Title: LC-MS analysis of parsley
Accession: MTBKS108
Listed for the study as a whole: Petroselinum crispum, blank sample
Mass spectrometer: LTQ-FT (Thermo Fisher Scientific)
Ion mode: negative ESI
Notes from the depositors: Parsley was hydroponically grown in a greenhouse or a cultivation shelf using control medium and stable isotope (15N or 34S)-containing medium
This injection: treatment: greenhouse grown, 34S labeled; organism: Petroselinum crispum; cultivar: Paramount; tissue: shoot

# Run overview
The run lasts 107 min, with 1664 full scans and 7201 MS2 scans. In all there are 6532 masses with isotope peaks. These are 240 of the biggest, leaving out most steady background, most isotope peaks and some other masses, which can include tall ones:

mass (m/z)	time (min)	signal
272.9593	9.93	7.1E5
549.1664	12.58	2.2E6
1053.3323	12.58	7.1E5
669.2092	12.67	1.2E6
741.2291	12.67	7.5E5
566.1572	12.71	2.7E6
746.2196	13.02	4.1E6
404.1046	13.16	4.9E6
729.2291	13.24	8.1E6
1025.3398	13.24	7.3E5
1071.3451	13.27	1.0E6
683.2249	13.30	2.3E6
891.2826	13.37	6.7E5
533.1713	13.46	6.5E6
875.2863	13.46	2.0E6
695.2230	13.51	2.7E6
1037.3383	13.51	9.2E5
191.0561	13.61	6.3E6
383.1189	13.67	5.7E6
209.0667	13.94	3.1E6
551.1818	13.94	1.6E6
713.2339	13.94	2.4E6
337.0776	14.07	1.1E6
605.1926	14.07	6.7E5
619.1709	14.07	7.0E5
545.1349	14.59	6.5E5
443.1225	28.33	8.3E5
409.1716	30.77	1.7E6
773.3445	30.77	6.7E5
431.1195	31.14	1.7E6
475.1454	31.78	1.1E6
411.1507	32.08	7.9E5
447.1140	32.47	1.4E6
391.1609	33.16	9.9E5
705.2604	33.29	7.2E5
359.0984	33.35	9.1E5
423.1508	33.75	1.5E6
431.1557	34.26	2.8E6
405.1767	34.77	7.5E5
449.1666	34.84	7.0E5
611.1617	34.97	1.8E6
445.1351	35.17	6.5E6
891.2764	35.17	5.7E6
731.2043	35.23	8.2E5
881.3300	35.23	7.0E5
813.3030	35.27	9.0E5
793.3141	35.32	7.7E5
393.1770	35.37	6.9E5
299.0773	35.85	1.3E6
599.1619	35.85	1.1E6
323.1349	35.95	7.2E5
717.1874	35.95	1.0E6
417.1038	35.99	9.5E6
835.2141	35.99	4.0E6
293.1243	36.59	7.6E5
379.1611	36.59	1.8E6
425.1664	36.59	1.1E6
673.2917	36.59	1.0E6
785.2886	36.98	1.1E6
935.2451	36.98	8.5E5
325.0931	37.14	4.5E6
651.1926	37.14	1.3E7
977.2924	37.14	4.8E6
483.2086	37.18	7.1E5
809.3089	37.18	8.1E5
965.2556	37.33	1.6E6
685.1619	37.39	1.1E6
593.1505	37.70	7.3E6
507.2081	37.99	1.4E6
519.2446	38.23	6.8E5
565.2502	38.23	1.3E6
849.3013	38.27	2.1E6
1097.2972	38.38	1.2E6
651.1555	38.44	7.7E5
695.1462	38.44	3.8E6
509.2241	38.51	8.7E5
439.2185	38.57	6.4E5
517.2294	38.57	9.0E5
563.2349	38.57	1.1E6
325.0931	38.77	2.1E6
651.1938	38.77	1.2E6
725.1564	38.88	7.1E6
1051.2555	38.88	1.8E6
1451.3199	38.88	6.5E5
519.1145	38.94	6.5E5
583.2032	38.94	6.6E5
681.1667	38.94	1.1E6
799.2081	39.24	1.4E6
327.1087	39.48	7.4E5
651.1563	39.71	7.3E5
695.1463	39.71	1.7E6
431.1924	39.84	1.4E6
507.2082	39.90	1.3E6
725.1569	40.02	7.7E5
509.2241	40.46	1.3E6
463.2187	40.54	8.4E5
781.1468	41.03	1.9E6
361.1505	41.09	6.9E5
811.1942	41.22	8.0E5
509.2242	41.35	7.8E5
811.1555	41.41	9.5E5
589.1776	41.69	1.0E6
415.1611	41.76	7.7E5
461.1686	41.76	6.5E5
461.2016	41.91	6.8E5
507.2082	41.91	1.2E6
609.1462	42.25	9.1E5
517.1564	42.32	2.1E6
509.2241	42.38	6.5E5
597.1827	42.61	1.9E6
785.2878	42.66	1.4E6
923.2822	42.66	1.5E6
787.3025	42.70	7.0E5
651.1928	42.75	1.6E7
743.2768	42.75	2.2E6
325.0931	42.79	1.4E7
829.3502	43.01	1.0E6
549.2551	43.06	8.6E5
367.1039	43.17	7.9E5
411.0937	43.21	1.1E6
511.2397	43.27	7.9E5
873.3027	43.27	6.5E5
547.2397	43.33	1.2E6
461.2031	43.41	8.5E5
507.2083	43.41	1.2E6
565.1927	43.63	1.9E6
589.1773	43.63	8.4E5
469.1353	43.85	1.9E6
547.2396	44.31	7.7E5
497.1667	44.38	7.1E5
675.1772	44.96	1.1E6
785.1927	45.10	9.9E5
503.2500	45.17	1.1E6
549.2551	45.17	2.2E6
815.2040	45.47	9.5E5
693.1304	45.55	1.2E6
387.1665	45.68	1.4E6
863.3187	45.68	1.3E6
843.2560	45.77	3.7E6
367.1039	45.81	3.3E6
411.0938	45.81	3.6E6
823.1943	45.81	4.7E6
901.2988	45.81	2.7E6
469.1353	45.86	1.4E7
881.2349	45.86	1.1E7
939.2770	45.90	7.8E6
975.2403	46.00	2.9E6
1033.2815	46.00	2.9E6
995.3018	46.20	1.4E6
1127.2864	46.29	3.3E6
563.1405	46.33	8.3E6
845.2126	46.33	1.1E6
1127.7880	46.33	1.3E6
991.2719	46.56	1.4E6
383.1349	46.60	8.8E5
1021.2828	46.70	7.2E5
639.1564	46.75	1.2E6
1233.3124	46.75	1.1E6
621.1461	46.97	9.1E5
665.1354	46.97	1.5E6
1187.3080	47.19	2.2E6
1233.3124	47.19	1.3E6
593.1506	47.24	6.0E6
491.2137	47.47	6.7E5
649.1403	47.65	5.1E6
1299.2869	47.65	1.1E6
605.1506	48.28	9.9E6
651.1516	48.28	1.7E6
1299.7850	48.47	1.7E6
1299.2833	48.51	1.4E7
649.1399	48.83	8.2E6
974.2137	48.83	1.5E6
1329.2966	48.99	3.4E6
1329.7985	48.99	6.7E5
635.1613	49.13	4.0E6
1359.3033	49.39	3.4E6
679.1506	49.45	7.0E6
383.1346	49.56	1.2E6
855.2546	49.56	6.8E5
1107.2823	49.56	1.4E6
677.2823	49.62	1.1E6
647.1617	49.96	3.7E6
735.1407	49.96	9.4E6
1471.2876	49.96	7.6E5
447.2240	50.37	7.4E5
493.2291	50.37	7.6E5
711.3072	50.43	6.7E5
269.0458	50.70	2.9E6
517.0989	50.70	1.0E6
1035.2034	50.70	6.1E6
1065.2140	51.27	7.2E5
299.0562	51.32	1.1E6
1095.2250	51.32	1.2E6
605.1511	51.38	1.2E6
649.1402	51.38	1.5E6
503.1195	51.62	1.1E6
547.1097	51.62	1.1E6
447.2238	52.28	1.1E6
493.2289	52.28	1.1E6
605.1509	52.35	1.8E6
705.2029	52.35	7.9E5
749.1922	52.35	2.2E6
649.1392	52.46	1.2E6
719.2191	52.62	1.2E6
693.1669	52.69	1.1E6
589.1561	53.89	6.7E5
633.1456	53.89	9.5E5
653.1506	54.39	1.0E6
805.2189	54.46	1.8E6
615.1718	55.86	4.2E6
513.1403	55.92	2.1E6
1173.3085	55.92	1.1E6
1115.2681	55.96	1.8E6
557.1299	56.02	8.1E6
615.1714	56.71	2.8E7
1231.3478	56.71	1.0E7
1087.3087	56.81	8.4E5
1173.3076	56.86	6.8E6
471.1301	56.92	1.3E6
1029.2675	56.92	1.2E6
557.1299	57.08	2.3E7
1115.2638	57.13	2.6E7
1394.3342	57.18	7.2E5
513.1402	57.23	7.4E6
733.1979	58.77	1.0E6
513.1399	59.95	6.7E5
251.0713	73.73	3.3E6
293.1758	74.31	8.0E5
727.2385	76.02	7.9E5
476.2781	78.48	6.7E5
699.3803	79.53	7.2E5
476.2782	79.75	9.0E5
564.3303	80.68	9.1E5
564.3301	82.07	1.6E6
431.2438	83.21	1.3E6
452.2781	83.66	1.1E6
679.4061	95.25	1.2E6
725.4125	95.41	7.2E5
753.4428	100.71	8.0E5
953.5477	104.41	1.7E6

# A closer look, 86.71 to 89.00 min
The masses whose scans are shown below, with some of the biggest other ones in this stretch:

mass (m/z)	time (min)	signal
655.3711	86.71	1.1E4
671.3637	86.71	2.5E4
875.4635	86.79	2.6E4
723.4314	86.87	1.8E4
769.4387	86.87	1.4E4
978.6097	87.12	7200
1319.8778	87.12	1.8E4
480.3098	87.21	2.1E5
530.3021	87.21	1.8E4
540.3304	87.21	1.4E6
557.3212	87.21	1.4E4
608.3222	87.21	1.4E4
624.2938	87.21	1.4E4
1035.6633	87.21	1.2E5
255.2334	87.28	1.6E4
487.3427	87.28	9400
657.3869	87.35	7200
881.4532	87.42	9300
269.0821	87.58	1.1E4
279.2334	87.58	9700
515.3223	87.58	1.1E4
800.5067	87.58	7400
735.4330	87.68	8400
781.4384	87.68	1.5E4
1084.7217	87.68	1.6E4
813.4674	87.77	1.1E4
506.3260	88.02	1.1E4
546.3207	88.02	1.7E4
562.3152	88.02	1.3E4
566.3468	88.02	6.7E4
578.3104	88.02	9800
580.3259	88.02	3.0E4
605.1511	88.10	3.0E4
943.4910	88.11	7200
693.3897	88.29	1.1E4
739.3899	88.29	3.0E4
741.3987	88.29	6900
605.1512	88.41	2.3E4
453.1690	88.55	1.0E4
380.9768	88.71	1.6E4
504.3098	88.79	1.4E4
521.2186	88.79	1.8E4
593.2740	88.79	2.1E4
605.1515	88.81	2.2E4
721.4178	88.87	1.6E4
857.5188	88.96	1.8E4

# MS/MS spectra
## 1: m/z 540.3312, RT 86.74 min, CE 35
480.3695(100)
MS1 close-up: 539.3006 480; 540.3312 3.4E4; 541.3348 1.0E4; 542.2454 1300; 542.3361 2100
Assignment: Composition C25H51NO9P-; not identified further. A better scan would help confirm this. Some main peaks are unassigned, so the spectrum may be mixed.

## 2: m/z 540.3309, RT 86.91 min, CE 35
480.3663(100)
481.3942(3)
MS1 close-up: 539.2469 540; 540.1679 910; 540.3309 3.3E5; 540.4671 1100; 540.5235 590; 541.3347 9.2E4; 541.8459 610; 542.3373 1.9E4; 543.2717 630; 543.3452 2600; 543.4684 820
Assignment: Tentative composition C25H51NO9P-. A better scan would help confirm this. Some main peaks are unassigned, so the spectrum may be mixed.

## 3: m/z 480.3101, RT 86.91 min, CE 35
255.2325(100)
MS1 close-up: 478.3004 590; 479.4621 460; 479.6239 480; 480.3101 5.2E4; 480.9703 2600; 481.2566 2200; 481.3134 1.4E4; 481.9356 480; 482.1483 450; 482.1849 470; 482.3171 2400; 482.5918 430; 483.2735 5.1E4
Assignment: Tentative composition C23H47NO7P-. A better scan would help confirm this. (p = 0.71).
Annotated peaks: 255.2325: C16H31O2-
Possible structures for C23H48NO7P [M-H]- (probability): CCCCCCCCCCCCCCCC(=O)OCC(O)COP(=O)(O)OCCN(C)C, p=7% | CCCCCCCCCCCCCCCC(=O)OC(COCC)COP(=O)(O)OCCN, p=4% | other, p=89%

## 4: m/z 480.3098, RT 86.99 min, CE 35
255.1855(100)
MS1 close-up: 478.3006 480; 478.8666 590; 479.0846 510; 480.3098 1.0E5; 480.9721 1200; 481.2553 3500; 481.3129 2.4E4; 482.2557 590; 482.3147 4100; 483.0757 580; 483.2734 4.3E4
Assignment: Tentative composition C23H47NO7P-. Another ion of the same compound would help confirm this.

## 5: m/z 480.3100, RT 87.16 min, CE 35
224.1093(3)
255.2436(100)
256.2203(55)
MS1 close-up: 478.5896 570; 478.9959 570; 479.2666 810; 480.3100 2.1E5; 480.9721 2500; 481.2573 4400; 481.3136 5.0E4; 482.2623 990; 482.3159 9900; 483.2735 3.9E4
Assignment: Tentative composition C23H47NO7P-. Another ion of the same compound would help confirm this. Some main peaks are unassigned, so the spectrum may be mixed.

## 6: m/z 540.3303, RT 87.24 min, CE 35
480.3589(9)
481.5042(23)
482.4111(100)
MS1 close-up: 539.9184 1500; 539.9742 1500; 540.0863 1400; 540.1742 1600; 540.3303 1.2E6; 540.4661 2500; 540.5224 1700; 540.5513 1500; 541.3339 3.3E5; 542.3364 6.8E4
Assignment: Tentative composition C25H51NO9P-. Some main peaks are unassigned, so the spectrum may be mixed.

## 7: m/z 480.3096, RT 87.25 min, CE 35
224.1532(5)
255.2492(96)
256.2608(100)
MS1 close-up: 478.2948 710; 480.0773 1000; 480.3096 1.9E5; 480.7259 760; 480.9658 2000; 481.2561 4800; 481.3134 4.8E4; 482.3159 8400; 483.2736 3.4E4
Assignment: Tentative composition C23H47NO7P-. Another ion of the same compound would help confirm this. Some main peaks are unassigned, so the spectrum may be mixed.

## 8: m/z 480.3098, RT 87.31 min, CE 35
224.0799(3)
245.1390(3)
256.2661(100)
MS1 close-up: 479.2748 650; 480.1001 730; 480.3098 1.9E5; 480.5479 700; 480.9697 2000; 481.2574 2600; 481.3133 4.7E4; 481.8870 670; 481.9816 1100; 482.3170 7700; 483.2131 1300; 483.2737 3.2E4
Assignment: Tentative composition C23H47NO7P-.

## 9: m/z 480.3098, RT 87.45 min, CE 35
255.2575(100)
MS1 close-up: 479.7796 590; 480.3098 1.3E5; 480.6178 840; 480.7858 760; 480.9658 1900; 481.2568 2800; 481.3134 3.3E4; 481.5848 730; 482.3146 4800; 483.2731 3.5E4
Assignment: Tentative composition C23H47NO7P-. (p = 0.64)

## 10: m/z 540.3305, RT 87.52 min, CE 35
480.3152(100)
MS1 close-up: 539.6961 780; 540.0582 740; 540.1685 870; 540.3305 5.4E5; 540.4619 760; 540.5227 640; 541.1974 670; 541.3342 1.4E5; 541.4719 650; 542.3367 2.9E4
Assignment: Tentative composition C25H51NO9P-. A better scan would help confirm this.

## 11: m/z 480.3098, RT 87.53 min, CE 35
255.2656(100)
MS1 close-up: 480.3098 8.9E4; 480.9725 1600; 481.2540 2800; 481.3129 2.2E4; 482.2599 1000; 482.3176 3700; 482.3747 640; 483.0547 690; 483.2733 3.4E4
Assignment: Tentative composition C23H47NO7P-. A better scan would help confirm this. Some main peaks are unassigned, so the spectrum may be mixed.

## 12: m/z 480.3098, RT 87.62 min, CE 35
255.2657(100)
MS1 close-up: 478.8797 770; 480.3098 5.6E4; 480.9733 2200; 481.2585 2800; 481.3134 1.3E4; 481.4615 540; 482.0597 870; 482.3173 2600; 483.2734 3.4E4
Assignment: Composition C23H47NO7P-; not identified further. A better scan would help confirm this. Some main peaks are unassigned, so the spectrum may be mixed.

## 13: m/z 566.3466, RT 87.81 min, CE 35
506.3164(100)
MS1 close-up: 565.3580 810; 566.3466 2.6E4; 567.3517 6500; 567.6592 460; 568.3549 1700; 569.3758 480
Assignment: Tentative composition C27H53NO9P-. A better scan would help confirm this. Some main peaks are unassigned, so the spectrum may be mixed.

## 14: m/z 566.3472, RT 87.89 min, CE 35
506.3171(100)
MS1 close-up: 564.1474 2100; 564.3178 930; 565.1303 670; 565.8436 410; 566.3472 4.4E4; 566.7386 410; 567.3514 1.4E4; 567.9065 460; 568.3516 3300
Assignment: Tentative composition C27H53NO9P-. A better scan would help confirm this. Some main peaks are unassigned, so the spectrum may be mixed.

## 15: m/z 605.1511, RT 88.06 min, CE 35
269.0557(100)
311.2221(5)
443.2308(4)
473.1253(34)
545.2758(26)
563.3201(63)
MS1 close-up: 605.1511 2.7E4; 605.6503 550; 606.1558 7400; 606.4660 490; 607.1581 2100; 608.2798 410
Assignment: Tentative composition C28H29O15-. A better scan would help confirm this. Some main peaks are unassigned, so the spectrum may be mixed.

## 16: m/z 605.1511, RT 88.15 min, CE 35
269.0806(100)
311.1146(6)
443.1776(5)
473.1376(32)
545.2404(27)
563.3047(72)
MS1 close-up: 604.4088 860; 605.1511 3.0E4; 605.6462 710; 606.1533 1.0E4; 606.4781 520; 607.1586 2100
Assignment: Tentative composition C28H29O15-. Some main peaks are unassigned, so the spectrum may be mixed.

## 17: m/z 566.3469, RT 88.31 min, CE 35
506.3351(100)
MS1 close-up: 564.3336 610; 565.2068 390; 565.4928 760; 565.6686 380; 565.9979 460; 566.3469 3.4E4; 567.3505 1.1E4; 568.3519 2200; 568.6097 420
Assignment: Tentative composition C27H53NO9P-. A better scan would help confirm this.

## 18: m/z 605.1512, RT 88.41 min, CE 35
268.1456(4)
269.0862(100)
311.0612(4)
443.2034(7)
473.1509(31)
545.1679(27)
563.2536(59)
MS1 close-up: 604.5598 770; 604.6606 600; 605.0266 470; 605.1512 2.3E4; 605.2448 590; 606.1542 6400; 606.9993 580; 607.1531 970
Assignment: Composition C28H29O15-; not identified further. A better scan would help confirm this.

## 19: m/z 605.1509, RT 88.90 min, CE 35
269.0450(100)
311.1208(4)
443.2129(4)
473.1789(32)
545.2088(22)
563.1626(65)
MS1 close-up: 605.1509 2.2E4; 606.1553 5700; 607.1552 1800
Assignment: Tentative composition C28H29O15-.

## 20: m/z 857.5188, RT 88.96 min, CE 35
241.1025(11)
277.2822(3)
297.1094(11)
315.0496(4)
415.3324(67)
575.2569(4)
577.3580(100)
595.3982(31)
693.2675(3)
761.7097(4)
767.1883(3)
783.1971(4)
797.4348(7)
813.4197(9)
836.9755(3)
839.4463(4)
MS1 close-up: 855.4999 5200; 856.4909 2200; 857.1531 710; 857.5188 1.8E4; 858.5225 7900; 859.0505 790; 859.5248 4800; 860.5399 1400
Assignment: Tentative composition C45H78O13P-.

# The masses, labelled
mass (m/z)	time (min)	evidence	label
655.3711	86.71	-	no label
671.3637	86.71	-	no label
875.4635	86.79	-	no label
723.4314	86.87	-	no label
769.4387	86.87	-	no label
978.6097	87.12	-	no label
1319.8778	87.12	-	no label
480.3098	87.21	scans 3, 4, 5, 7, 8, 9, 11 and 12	tentatively C23H47NO7P-
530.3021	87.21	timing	probably [M+Cl]- of the molecule that gives 540.3304 (C24H50NO7P)
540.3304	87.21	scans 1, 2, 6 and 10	probably C25H51NO9P- (the spectrum may be mixed), which with 530.3021 and 557.3212 fits [M+HCOO]- of C24H50NO7P
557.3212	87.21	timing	probably [M+NO3]- of the molecule that gives 540.3304 (C24H50NO7P)
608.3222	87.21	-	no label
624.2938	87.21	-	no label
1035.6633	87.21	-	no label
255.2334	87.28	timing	probably an in-source fragment of the molecule that gives 480.3098 (tentatively C23H47NO7P-)
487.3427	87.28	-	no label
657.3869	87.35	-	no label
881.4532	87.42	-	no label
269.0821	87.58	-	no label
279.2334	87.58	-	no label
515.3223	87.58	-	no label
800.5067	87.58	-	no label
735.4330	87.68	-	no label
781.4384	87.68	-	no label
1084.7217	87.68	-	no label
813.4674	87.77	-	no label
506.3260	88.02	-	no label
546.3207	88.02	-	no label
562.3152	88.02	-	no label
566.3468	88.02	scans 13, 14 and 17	tentatively C27H53NO9P- (the spectrum may be mixed)
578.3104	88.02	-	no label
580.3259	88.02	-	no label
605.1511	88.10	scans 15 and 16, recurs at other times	tentatively C28H29O15- (the spectrum may be mixed) (perhaps background, or a peak's tail)
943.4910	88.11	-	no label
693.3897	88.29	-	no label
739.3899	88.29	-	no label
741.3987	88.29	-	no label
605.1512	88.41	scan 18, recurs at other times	probably C28H29O15- (perhaps background, or a peak's tail)
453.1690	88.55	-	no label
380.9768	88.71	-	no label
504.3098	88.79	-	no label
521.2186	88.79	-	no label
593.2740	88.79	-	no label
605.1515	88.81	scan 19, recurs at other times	tentatively C28H29O15- (perhaps background, or a peak's tail)
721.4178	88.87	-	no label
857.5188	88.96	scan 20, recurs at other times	tentatively C45H78O13P- (perhaps background, or a peak's tail)

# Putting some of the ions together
- At 87.21 min, 3 masses probably come from one molecule, C24H50NO7P: 540.3304 [M+HCOO]-, 530.3021 [M+Cl]- and 557.3212 [M+NO3]-.